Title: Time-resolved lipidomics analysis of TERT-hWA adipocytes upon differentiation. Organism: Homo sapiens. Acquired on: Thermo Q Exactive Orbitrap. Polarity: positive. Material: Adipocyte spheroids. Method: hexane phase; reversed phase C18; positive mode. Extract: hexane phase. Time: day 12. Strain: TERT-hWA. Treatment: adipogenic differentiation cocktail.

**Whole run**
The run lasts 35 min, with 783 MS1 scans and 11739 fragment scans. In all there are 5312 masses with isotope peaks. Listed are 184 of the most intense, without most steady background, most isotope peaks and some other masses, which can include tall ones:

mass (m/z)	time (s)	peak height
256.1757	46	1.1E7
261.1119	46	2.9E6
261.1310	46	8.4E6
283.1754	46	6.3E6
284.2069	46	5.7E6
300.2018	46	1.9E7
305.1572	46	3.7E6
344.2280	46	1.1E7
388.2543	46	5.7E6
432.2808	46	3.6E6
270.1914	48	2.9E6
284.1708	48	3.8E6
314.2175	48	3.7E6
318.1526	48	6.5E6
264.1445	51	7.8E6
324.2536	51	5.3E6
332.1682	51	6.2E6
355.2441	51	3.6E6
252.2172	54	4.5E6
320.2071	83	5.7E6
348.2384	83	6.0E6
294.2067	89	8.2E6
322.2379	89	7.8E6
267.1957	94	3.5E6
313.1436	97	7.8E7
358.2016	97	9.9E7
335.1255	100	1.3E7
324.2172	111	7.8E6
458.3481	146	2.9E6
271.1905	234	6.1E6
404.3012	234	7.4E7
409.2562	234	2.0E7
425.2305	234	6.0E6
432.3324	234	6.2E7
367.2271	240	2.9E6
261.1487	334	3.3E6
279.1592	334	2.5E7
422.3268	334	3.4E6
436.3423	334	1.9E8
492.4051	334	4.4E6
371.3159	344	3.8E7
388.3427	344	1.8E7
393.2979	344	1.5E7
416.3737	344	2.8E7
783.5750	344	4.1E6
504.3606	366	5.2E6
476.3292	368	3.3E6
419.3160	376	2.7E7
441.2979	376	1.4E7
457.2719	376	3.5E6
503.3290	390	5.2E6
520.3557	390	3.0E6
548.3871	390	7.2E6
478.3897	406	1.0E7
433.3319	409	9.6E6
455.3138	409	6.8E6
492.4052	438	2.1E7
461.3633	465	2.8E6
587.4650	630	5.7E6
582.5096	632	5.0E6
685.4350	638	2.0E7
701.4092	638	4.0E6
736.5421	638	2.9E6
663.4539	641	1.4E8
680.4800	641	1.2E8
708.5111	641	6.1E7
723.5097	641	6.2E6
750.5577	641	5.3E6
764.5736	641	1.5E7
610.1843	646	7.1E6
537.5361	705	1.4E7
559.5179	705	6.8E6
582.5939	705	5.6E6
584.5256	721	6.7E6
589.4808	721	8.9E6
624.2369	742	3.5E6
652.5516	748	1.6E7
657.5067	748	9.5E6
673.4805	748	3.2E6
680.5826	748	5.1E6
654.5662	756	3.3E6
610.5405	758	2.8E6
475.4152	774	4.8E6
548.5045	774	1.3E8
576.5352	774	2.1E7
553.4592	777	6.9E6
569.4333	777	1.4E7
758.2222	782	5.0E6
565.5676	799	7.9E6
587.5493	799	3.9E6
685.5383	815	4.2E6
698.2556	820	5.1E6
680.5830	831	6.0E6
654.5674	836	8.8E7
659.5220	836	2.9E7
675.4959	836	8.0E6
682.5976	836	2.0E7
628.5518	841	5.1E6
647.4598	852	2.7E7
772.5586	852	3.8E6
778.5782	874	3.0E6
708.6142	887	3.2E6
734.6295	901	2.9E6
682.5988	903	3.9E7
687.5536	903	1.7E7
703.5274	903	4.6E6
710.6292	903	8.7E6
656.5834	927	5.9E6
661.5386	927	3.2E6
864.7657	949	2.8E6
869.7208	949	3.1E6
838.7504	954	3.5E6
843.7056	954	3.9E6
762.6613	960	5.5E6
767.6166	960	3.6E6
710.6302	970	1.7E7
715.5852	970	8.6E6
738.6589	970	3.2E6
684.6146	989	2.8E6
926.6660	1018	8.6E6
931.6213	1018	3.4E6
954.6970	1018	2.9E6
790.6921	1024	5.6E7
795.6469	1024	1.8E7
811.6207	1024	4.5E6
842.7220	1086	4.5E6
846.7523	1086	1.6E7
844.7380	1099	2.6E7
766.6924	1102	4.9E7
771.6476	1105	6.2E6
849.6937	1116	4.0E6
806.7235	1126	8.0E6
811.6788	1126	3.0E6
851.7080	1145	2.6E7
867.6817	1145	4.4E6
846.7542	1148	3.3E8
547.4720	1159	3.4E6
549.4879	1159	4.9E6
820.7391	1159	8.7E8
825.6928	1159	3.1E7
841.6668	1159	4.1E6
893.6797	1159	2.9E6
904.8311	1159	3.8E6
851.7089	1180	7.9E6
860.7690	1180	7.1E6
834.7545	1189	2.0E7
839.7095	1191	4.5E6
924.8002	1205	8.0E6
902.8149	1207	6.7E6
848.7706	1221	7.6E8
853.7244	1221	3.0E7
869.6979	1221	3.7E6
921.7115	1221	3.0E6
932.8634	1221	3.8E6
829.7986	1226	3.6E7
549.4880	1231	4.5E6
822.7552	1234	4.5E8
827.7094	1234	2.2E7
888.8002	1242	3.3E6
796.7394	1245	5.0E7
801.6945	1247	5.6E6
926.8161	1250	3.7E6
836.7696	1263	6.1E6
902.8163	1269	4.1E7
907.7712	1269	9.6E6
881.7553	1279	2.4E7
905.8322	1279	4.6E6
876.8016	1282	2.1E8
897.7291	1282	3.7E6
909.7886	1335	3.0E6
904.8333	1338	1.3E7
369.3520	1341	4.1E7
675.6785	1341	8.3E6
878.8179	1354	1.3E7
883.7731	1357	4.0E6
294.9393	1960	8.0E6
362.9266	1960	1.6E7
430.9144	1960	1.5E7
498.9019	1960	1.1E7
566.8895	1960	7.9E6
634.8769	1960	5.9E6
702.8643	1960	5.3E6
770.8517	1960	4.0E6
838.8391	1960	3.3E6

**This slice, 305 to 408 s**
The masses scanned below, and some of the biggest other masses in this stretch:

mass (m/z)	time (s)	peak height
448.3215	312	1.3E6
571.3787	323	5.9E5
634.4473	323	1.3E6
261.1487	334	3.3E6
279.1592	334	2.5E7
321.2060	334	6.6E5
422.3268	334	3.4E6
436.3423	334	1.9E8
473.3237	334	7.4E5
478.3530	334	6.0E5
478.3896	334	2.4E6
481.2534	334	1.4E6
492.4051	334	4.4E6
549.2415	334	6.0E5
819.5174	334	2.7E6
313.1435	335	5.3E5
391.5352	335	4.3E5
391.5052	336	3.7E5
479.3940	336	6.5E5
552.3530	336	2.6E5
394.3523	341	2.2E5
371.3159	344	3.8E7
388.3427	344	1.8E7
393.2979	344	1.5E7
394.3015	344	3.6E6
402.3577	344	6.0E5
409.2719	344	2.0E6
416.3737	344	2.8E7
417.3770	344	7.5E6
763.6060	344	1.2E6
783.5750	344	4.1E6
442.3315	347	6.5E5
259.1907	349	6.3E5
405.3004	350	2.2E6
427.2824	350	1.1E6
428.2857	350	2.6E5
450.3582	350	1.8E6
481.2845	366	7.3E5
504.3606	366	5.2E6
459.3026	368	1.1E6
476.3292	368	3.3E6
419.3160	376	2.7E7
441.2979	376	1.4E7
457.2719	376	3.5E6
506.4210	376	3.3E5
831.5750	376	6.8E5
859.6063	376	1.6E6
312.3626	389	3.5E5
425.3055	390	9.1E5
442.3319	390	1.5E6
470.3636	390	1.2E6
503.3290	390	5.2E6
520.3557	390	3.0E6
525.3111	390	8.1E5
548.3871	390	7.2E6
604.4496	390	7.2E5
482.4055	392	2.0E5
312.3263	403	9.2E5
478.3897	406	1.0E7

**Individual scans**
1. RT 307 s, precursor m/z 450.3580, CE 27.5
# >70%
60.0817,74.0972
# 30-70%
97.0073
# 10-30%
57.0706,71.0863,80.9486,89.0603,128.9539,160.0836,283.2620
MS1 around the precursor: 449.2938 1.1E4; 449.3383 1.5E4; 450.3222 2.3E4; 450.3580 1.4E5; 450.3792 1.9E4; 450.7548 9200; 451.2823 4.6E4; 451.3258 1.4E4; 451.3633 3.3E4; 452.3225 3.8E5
Ion formula probably C27H48NO4+.
Assigned peaks: 57.0706: C4H9+; 60.0817: C3H10N+; 71.0863: C5H11+; 74.0972: C4H12N+

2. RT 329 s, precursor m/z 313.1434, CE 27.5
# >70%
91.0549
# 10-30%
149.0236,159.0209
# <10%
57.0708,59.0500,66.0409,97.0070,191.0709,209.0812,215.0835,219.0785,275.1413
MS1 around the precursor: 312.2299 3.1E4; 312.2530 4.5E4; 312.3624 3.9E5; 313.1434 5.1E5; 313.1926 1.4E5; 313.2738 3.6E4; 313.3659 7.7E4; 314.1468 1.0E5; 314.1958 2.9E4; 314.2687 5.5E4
Likely Benzyl butyl phthalate, CCCCOC(=O)c1ccccc1C(=O)OCc1ccccc1 or a close isomer (C19H20O4, [M+H]+). Likely class: Benzene and substituted derivatives.
Assigned peaks: 57.0708: C4H9+; 91.0549: C7H7+; 149.0236: C8H5O3+; 191.0709: C11H11O3+; 209.0812: C11H13O4+

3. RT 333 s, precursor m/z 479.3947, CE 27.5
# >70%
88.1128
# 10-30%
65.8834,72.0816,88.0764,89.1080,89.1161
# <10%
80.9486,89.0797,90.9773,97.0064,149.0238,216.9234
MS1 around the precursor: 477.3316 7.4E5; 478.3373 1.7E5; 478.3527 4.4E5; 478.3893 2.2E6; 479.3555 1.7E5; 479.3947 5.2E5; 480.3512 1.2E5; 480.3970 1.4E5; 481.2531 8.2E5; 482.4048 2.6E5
Ion formula probably C29H52NO4+. What was isolated is the M+1 isotope of that ion.

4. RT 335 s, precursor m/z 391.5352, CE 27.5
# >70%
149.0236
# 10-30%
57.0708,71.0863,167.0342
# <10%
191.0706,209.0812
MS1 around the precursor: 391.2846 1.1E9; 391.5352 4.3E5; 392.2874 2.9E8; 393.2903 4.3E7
Fragments with one fitting formula: 71.0863 C5H11+, 57.0708 C4H9+. The spectrum may be mixed.

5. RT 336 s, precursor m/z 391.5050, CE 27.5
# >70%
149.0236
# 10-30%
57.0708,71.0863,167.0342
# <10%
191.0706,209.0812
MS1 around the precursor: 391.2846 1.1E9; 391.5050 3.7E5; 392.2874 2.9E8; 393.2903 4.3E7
Fragments with one fitting formula: 71.0863 C5H11+, 57.0708 C4H9+. The spectrum may be mixed.

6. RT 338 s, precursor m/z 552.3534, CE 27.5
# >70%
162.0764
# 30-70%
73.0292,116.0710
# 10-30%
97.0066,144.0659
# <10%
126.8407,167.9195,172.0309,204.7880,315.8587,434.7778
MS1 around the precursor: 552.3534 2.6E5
Likely formula C30H49NO8 ([M+H]+, ion C30H50NO8+).
Assigned peaks: 73.0292: C3H5O2+; 116.0710: C5H10NO2+; 144.0659: C6H10NO3+; 162.0764: C6H12NO4+
Ranked candidates for C30H49NO8 [M+H]+: 0.07 CC(CCC(=O)NC(CCCC(=O)O)C(=O)O)C1CCC2C3C(O)CC4CC(O)CCC4(C)C3CC(O)C12C (in silico); 0.04 CC(CCC(=O)NC(CCCC(=O)O)C(=O)O)C1CCC2C3C(O)C(O)C4CC(O)CCC4(C)C3CCC12C (in silico); 0.89 none of these

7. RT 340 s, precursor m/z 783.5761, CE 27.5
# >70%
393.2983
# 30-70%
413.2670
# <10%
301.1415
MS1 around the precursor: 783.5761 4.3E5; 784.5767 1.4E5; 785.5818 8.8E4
Likely formula C46H80O8 ([M+Na]+, ion C46H80NaO8+). This scan alone may not settle the call.
Assigned peaks: 301.1415: C16H22NaO4+; 393.2983: C22H42NaO4+; 413.2670: C24H38NaO4+

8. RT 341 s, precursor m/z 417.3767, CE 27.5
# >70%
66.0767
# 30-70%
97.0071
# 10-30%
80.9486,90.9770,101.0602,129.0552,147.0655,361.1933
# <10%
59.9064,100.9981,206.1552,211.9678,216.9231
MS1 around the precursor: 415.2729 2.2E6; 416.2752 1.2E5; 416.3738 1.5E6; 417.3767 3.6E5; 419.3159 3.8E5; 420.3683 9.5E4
Ion formula probably C24H50NO4+. What was isolated is the M+1 isotope of that ion.

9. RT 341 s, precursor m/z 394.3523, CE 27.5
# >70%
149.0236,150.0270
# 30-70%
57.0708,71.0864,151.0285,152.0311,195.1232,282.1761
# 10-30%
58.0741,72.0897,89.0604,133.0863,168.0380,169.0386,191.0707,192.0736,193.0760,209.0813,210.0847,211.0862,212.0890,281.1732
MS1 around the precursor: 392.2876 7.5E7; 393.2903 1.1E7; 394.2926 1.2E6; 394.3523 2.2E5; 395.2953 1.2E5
Likely formula C21H44O5 ([M+NH4]+, ion C21H48NO5+). The spectrum may be mixed.

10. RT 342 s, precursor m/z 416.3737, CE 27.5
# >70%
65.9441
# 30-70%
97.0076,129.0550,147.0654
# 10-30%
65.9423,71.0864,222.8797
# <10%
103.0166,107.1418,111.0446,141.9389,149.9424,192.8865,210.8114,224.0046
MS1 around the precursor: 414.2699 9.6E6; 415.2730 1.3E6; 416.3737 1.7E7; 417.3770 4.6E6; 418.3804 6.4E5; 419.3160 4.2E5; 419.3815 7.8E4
Ion formula probably C24H50NO4+. This scan alone may not settle the call. Some main peaks are unassigned, so the spectrum may be mixed.

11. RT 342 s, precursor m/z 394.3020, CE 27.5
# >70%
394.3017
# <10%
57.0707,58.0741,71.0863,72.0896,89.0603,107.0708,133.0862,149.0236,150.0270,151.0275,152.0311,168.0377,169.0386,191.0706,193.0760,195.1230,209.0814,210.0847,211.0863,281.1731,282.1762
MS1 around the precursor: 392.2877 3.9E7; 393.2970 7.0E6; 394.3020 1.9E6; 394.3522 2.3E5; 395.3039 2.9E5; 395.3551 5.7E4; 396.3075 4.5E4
Ion formula C22H42NaO4+; adduct and structure open. What was isolated is the M+1 isotope of that ion.

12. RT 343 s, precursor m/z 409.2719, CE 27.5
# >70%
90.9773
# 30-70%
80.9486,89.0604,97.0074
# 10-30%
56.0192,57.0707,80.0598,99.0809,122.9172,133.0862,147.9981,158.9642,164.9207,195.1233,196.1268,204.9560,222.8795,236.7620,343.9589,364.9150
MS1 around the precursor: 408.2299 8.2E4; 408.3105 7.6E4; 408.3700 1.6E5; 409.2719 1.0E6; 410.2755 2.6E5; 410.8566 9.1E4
Ion formula C22H42KO4+; adduct and structure open. Another ion of the same compound would help confirm this. Some main peaks are unassigned, so the spectrum may be mixed.

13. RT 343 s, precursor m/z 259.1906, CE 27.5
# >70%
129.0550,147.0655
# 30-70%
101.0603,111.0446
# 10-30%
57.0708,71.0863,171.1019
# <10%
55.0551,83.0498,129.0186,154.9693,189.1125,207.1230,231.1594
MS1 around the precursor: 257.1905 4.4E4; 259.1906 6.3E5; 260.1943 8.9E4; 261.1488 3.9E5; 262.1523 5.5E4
Likely Mono(2-ethylhexyl) adipate, CCCCC(CC)COC(=O)CCCCC(=O)O or a close isomer (C14H26O4, [M+H]+).
Assigned peaks: 57.0708: C4H9+; 71.0863: C5H11+; 83.0498: C5H7O+; 101.0603: C5H9O2+; 111.0446: C6H7O2+; 129.0550: C6H9O3+; 147.0655: C6H11O4+; 171.1019: C9H15O3+ loss of C5H12O; 189.1125: C9H17O4+ loss of C5H10; 231.1594: C12H23O4+ loss of C2H4
Ranked candidates for C14H26O4 [M+H]+: 0.40 Mono(2-ethylhexyl) adipate, CCCCC(CC)COC(=O)CCCCC(=O)O; 0.04 Diisobutyl adipate, CC(C)COC(=O)CCCCC(=O)OCC(C)C; 0.56 none of these

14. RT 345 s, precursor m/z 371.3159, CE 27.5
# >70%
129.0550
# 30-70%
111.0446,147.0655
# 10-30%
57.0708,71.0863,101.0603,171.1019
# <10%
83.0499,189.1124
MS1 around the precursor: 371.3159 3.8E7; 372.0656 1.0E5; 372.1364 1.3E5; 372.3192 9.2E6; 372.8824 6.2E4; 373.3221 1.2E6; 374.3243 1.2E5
Appears at about the same time as scan 12, and the two masses fit one molecule, C22H42O4, as [M+K]+ there and [M+H]+ here. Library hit: Di(2-ethylhexyl) adipate; C22H42O4; [M+H]+; C(CCC(=O)OCC(CC)CCCC)CC(=O)OCC(CC)CCCC. Belongs to Fatty Acyls.
Assigned peaks: 57.0708: C4H9+ (*CCCC); 71.0863: C5H11+; 83.0499: C5H7O+; 101.0603: C5H9O2+; 111.0446: C6H7O2+; 129.0550: C6H9O3+; 147.0655: C6H11O4+

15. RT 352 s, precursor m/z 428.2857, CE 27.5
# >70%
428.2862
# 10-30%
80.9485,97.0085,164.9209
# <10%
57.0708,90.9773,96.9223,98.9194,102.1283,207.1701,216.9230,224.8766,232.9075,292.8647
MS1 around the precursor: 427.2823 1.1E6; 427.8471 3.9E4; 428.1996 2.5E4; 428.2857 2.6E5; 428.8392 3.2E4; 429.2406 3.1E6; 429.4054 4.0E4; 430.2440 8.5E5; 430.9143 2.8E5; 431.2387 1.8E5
Fragments with one fitting formula: 102.1283 C6H16N+, 57.0708 C4H9+.

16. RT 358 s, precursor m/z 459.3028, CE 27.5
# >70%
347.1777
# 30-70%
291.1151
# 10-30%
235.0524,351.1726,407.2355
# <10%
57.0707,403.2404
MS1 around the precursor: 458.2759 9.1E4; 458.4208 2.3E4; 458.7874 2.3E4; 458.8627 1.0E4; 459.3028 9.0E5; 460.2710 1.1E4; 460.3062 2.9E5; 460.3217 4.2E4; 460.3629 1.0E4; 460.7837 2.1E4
[M+H]+ of C28H43O3P; best candidate, uncertain: bis(2,4-ditert-butylphenyl) hydrogen phosphite, CC(C)(C)c1ccc(OP(O)Oc2ccc(C(C)(C)C)cc2C(C)(C)C)c(C(C)(C)C)c1. Likely class: Benzene and substituted derivatives.
Assigned peaks: 57.0707: C4H9+; 235.0524: C12H12O3P+; 291.1151: C16H20O3P+; 347.1777: C20H28O3P+; 403.2404: C24H36O3P+ loss of C4H8
Ranked candidates for C28H43O3P [M+H]+: 0.60 bis(2,4-ditert-butylphenyl) hydrogen phosphite, CC(C)(C)c1ccc(OP(O)Oc2ccc(C(C)(C)C)cc2C(C)(C)C)c(C(C)(C)C)c1; 0.40 none of these

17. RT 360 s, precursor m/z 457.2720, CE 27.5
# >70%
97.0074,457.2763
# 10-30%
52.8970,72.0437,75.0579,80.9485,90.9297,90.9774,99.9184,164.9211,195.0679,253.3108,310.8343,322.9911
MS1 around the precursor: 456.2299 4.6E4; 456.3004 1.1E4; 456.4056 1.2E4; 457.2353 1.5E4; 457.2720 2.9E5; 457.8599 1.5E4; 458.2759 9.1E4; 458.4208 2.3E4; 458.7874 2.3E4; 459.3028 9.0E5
Ion formula C26H42KO4+; adduct and structure open. Another ion of the same compound would help confirm this. Some main peaks are unassigned, so the spectrum may be mixed.

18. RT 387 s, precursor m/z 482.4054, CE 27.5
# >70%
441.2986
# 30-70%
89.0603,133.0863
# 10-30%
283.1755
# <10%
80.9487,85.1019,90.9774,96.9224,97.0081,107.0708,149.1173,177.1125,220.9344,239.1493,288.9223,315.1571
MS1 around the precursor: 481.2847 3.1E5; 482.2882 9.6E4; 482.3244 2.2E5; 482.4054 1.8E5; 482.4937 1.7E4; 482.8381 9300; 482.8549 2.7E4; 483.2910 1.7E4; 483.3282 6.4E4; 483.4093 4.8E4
Ion formula C25H56NO7+; adduct and structure open. This scan alone may not settle the call. The spectrum may be mixed.

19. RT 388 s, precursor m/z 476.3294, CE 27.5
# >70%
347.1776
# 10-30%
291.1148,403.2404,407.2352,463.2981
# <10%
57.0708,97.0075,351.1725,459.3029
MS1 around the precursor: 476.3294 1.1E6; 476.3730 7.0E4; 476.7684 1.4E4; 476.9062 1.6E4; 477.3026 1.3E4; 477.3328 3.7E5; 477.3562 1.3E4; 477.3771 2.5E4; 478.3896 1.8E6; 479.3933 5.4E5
This mass peaks at the same time as that of scan 16, and the two masses fit one molecule, C28H43O3P, as [M+H]+ there and [M+NH4]+ here. [M+NH4]+ of C28H43O3P; best candidate, uncertain: bis(2,4-ditert-butylphenyl) hydrogen phosphite, CC(C)(C)c1ccc(OP(O)Oc2ccc(C(C)(C)C)cc2C(C)(C)C)c(C(C)(C)C)c1. Likely class: Benzene and substituted derivatives.
Assigned peaks: 291.1148: C16H20O3P+; 347.1776: C20H28O3P+; 403.2404: C24H36O3P+ loss of C4H11N; 459.3029: C28H44O3P+ loss of NH3
Ranked candidates for C28H43O3P [M+NH4]+: 0.57 bis(2,4-ditert-butylphenyl) hydrogen phosphite, CC(C)(C)c1ccc(OP(O)Oc2ccc(C(C)(C)C)cc2C(C)(C)C)c(C(C)(C)C)c1; 0.43 none of these

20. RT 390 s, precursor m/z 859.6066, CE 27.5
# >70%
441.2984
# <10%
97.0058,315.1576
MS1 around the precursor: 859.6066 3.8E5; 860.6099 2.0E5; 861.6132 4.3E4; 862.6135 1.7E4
This mass peaks at the same time as that of scan 17, and together they fit one molecule, C26H42O4, as [M+K]+ there and [2M+Na]+ here. So this ion is probably C52H84NaO8+.
Assigned peaks: 441.2984: C26H42NaO4+

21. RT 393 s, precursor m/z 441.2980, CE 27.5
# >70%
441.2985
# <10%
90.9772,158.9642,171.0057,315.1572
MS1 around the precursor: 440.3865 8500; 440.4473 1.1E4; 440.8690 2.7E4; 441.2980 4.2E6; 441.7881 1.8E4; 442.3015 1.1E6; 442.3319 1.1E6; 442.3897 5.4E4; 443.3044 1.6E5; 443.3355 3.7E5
This mass peaks at the same time as that of scan 17, and the two masses fit one molecule, C26H42O4, as [M+K]+ there and [M+Na]+ here. Likely Diisononyl phthalate, CC(C)CCCCCCOC(=O)c1ccccc1C(=O)OCCCCCCC(C)C or a close isomer (C26H42O4, [M+Na]+). Likely class: Benzene and substituted derivatives.
Assigned peaks: 315.1572: C17H24NaO4+; 441.2985: C26H42NaO4+ (precursor)

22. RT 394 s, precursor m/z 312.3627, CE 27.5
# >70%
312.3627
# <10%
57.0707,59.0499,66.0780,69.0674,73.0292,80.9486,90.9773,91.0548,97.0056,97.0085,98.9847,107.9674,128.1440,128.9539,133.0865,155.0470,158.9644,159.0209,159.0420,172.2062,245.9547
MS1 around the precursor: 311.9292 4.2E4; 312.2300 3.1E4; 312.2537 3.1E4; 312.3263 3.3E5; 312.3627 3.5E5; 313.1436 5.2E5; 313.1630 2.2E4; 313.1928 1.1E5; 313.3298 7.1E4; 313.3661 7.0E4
Fragments with one fitting formula: 172.2062 C11H26N+, 128.1440 C8H18N+, 91.0548 C7H7+, 73.0292 C3H5O2+, 59.0499 C3H7O+, 57.0707 C4H9+. The spectrum may be mixed.

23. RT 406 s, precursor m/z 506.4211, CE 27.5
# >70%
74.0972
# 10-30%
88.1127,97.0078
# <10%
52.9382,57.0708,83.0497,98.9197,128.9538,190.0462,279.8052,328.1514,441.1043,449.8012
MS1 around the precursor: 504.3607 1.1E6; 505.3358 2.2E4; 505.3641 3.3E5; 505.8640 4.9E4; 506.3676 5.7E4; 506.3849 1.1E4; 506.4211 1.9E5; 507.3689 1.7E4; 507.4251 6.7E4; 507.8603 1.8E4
Ranked ion formulas (unconfirmed): C31H56NO4+, score 0.86. If C31H56NO4+: fragment formulas: 88.1127 C5H14N+, 83.0497 C5H7O+, 74.0972 C4H12N+, 57.0708 C4H9+.

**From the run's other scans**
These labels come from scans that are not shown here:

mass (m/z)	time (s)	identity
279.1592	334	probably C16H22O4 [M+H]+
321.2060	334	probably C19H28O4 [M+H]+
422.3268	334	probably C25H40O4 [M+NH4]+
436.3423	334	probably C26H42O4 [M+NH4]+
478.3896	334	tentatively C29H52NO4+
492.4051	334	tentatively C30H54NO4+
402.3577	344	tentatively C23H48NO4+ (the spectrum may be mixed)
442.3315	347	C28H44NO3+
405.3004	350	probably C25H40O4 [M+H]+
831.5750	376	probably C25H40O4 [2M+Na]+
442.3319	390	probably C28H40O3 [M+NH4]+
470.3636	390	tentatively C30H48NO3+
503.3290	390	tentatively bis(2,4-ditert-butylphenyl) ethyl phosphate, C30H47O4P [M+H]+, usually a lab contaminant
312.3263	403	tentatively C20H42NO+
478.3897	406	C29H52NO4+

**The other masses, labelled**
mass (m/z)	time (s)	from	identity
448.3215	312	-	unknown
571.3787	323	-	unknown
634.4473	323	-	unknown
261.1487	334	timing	probably [M+H-H2O]+ of the molecule that gives 279.1592 (C16H22O4)
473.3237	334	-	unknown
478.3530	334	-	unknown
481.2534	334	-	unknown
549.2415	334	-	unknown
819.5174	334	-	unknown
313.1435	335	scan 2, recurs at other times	likely Benzyl butyl phthalate or an isomer, C19H20O4 [M+H]+, usually a lab contaminant (perhaps background, or a peak's tail)
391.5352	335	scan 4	unknown
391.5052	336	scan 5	unknown
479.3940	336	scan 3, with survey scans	probably an isotope peak of 478.3896
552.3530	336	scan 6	probably C30H49NO8 [M+H]+
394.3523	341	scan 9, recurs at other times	probably C21H44O5 [M+NH4]+ (the spectrum may be mixed) (perhaps background, or a peak's tail)
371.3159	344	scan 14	putatively Di(2-ethylhexyl) adipate, C22H42O4 [M+H]+, usually a lab contaminant
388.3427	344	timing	probably [M+NH4]+ of the molecule that gives 371.3159 (putatively Di(2-ethylhexyl) adipate), usually a lab contaminant
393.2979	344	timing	probably [M+Na]+ of the molecule that gives 371.3159 (putatively Di(2-ethylhexyl) adipate), usually a lab contaminant
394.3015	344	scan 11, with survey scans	probably an isotope peak of 393.2979
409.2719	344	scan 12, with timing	probably [M+K]+ of the molecule that gives 371.3159 (putatively Di(2-ethylhexyl) adipate), usually a lab contaminant
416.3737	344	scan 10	tentatively C24H50NO4+ (the spectrum may be mixed)
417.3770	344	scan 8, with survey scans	probably an isotope peak of 416.3737
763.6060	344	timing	probably [2M+Na]+ of the molecule that gives 371.3159 (putatively Di(2-ethylhexyl) adipate), usually a lab contaminant
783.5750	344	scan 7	probably C46H80O8 [M+Na]+
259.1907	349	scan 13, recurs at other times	likely Mono(2-ethylhexyl) adipate or an isomer, C14H26O4 [M+H]+, usually a lab contaminant (perhaps background, or a peak's tail)
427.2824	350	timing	probably [M+Na]+ of the molecule that gives 405.3004 (C25H40O4)
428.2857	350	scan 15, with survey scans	probably an isotope peak of 427.2824
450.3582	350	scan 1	tentatively C27H48NO4+
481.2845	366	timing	probably [M+Na]+ of the molecule that gives 476.3292 (C28H43O3P), usually a lab contaminant
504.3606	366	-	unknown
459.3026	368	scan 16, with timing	probably [M+H]+ of the molecule that gives 476.3292 (C28H43O3P), usually a lab contaminant
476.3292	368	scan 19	tentatively bis(2,4-ditert-butylphenyl) hydrogen phosphite, C28H43O3P [M+NH4]+, usually a lab contaminant
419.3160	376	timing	probably [M+H]+ of the molecule that gives 441.2979 (likely Diisononyl phthalate or an isomer), usually a lab contaminant
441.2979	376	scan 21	likely Diisononyl phthalate or an isomer, C26H42O4 [M+Na]+, usually a lab contaminant
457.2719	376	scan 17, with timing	probably [M+K]+ of the molecule that gives 441.2979 (likely Diisononyl phthalate or an isomer), usually a lab contaminant
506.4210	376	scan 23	unknown
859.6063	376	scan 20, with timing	probably [2M+Na]+ of the molecule that gives 441.2979 (likely Diisononyl phthalate or an isomer), usually a lab contaminant
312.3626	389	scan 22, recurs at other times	unknown (perhaps background, or a peak's tail)
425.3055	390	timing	probably [M+H]+ of the molecule that gives 442.3319 (C28H40O3)
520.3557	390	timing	probably [M+NH4]+ of the molecule that gives 503.3290 (tentatively bis(2,4-ditert-butylphenyl) ethyl phosphate), usually a lab contaminant
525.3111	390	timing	probably [M+Na]+ of the molecule that gives 503.3290 (tentatively bis(2,4-ditert-butylphenyl) ethyl phosphate), usually a lab contaminant
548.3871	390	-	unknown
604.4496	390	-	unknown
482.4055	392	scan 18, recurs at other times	probably C25H56NO7+ (the spectrum may be mixed) (perhaps background, or a peak's tail)

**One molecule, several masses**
- At 334 s, 2 masses probably come from one molecule, C16H22O4: 279.1592 [M+H]+ and 261.1487 [M+H-H2O]+.
- At 344 s, 5 masses probably come from one molecule, putatively Di(2-ethylhexyl) adipate (C22H42O4), usually a lab contaminant: 371.3159 [M+H]+, 393.2979 [M+Na]+, 388.3427 [M+NH4]+, 409.2719 [M+K]+ and 763.6060 [2M+Na]+.
- At 350 s, 2 masses probably come from one molecule, C25H40O4: 405.3004 [M+H]+ and 427.2824 [M+Na]+.
- At 368 s, 3 masses probably come from one molecule, tentatively bis(2,4-ditert-butylphenyl) hydrogen phosphite (C28H43O3P), usually a lab contaminant: 476.3292 [M+NH4]+, 459.3026 [M+H]+ and 481.2845 [M+Na]+.
- At 376 s, 4 masses probably come from one molecule, likely Diisononyl phthalate or an isomer (C26H42O4), usually a lab contaminant: 441.2979 [M+Na]+, 419.3160 [M+H]+, 457.2719 [M+K]+ and 859.6063 [2M+Na]+.
- At 390 s, 3 masses probably come from one molecule, tentatively bis(2,4-ditert-butylphenyl) ethyl phosphate (C30H47O4P), usually a lab contaminant: 503.3290 [M+H]+, 525.3111 [M+Na]+ and 520.3557 [M+NH4]+.
- At 390 s, 2 masses probably come from one molecule, C28H40O3: 442.3319 [M+NH4]+ and 425.3055 [M+H]+.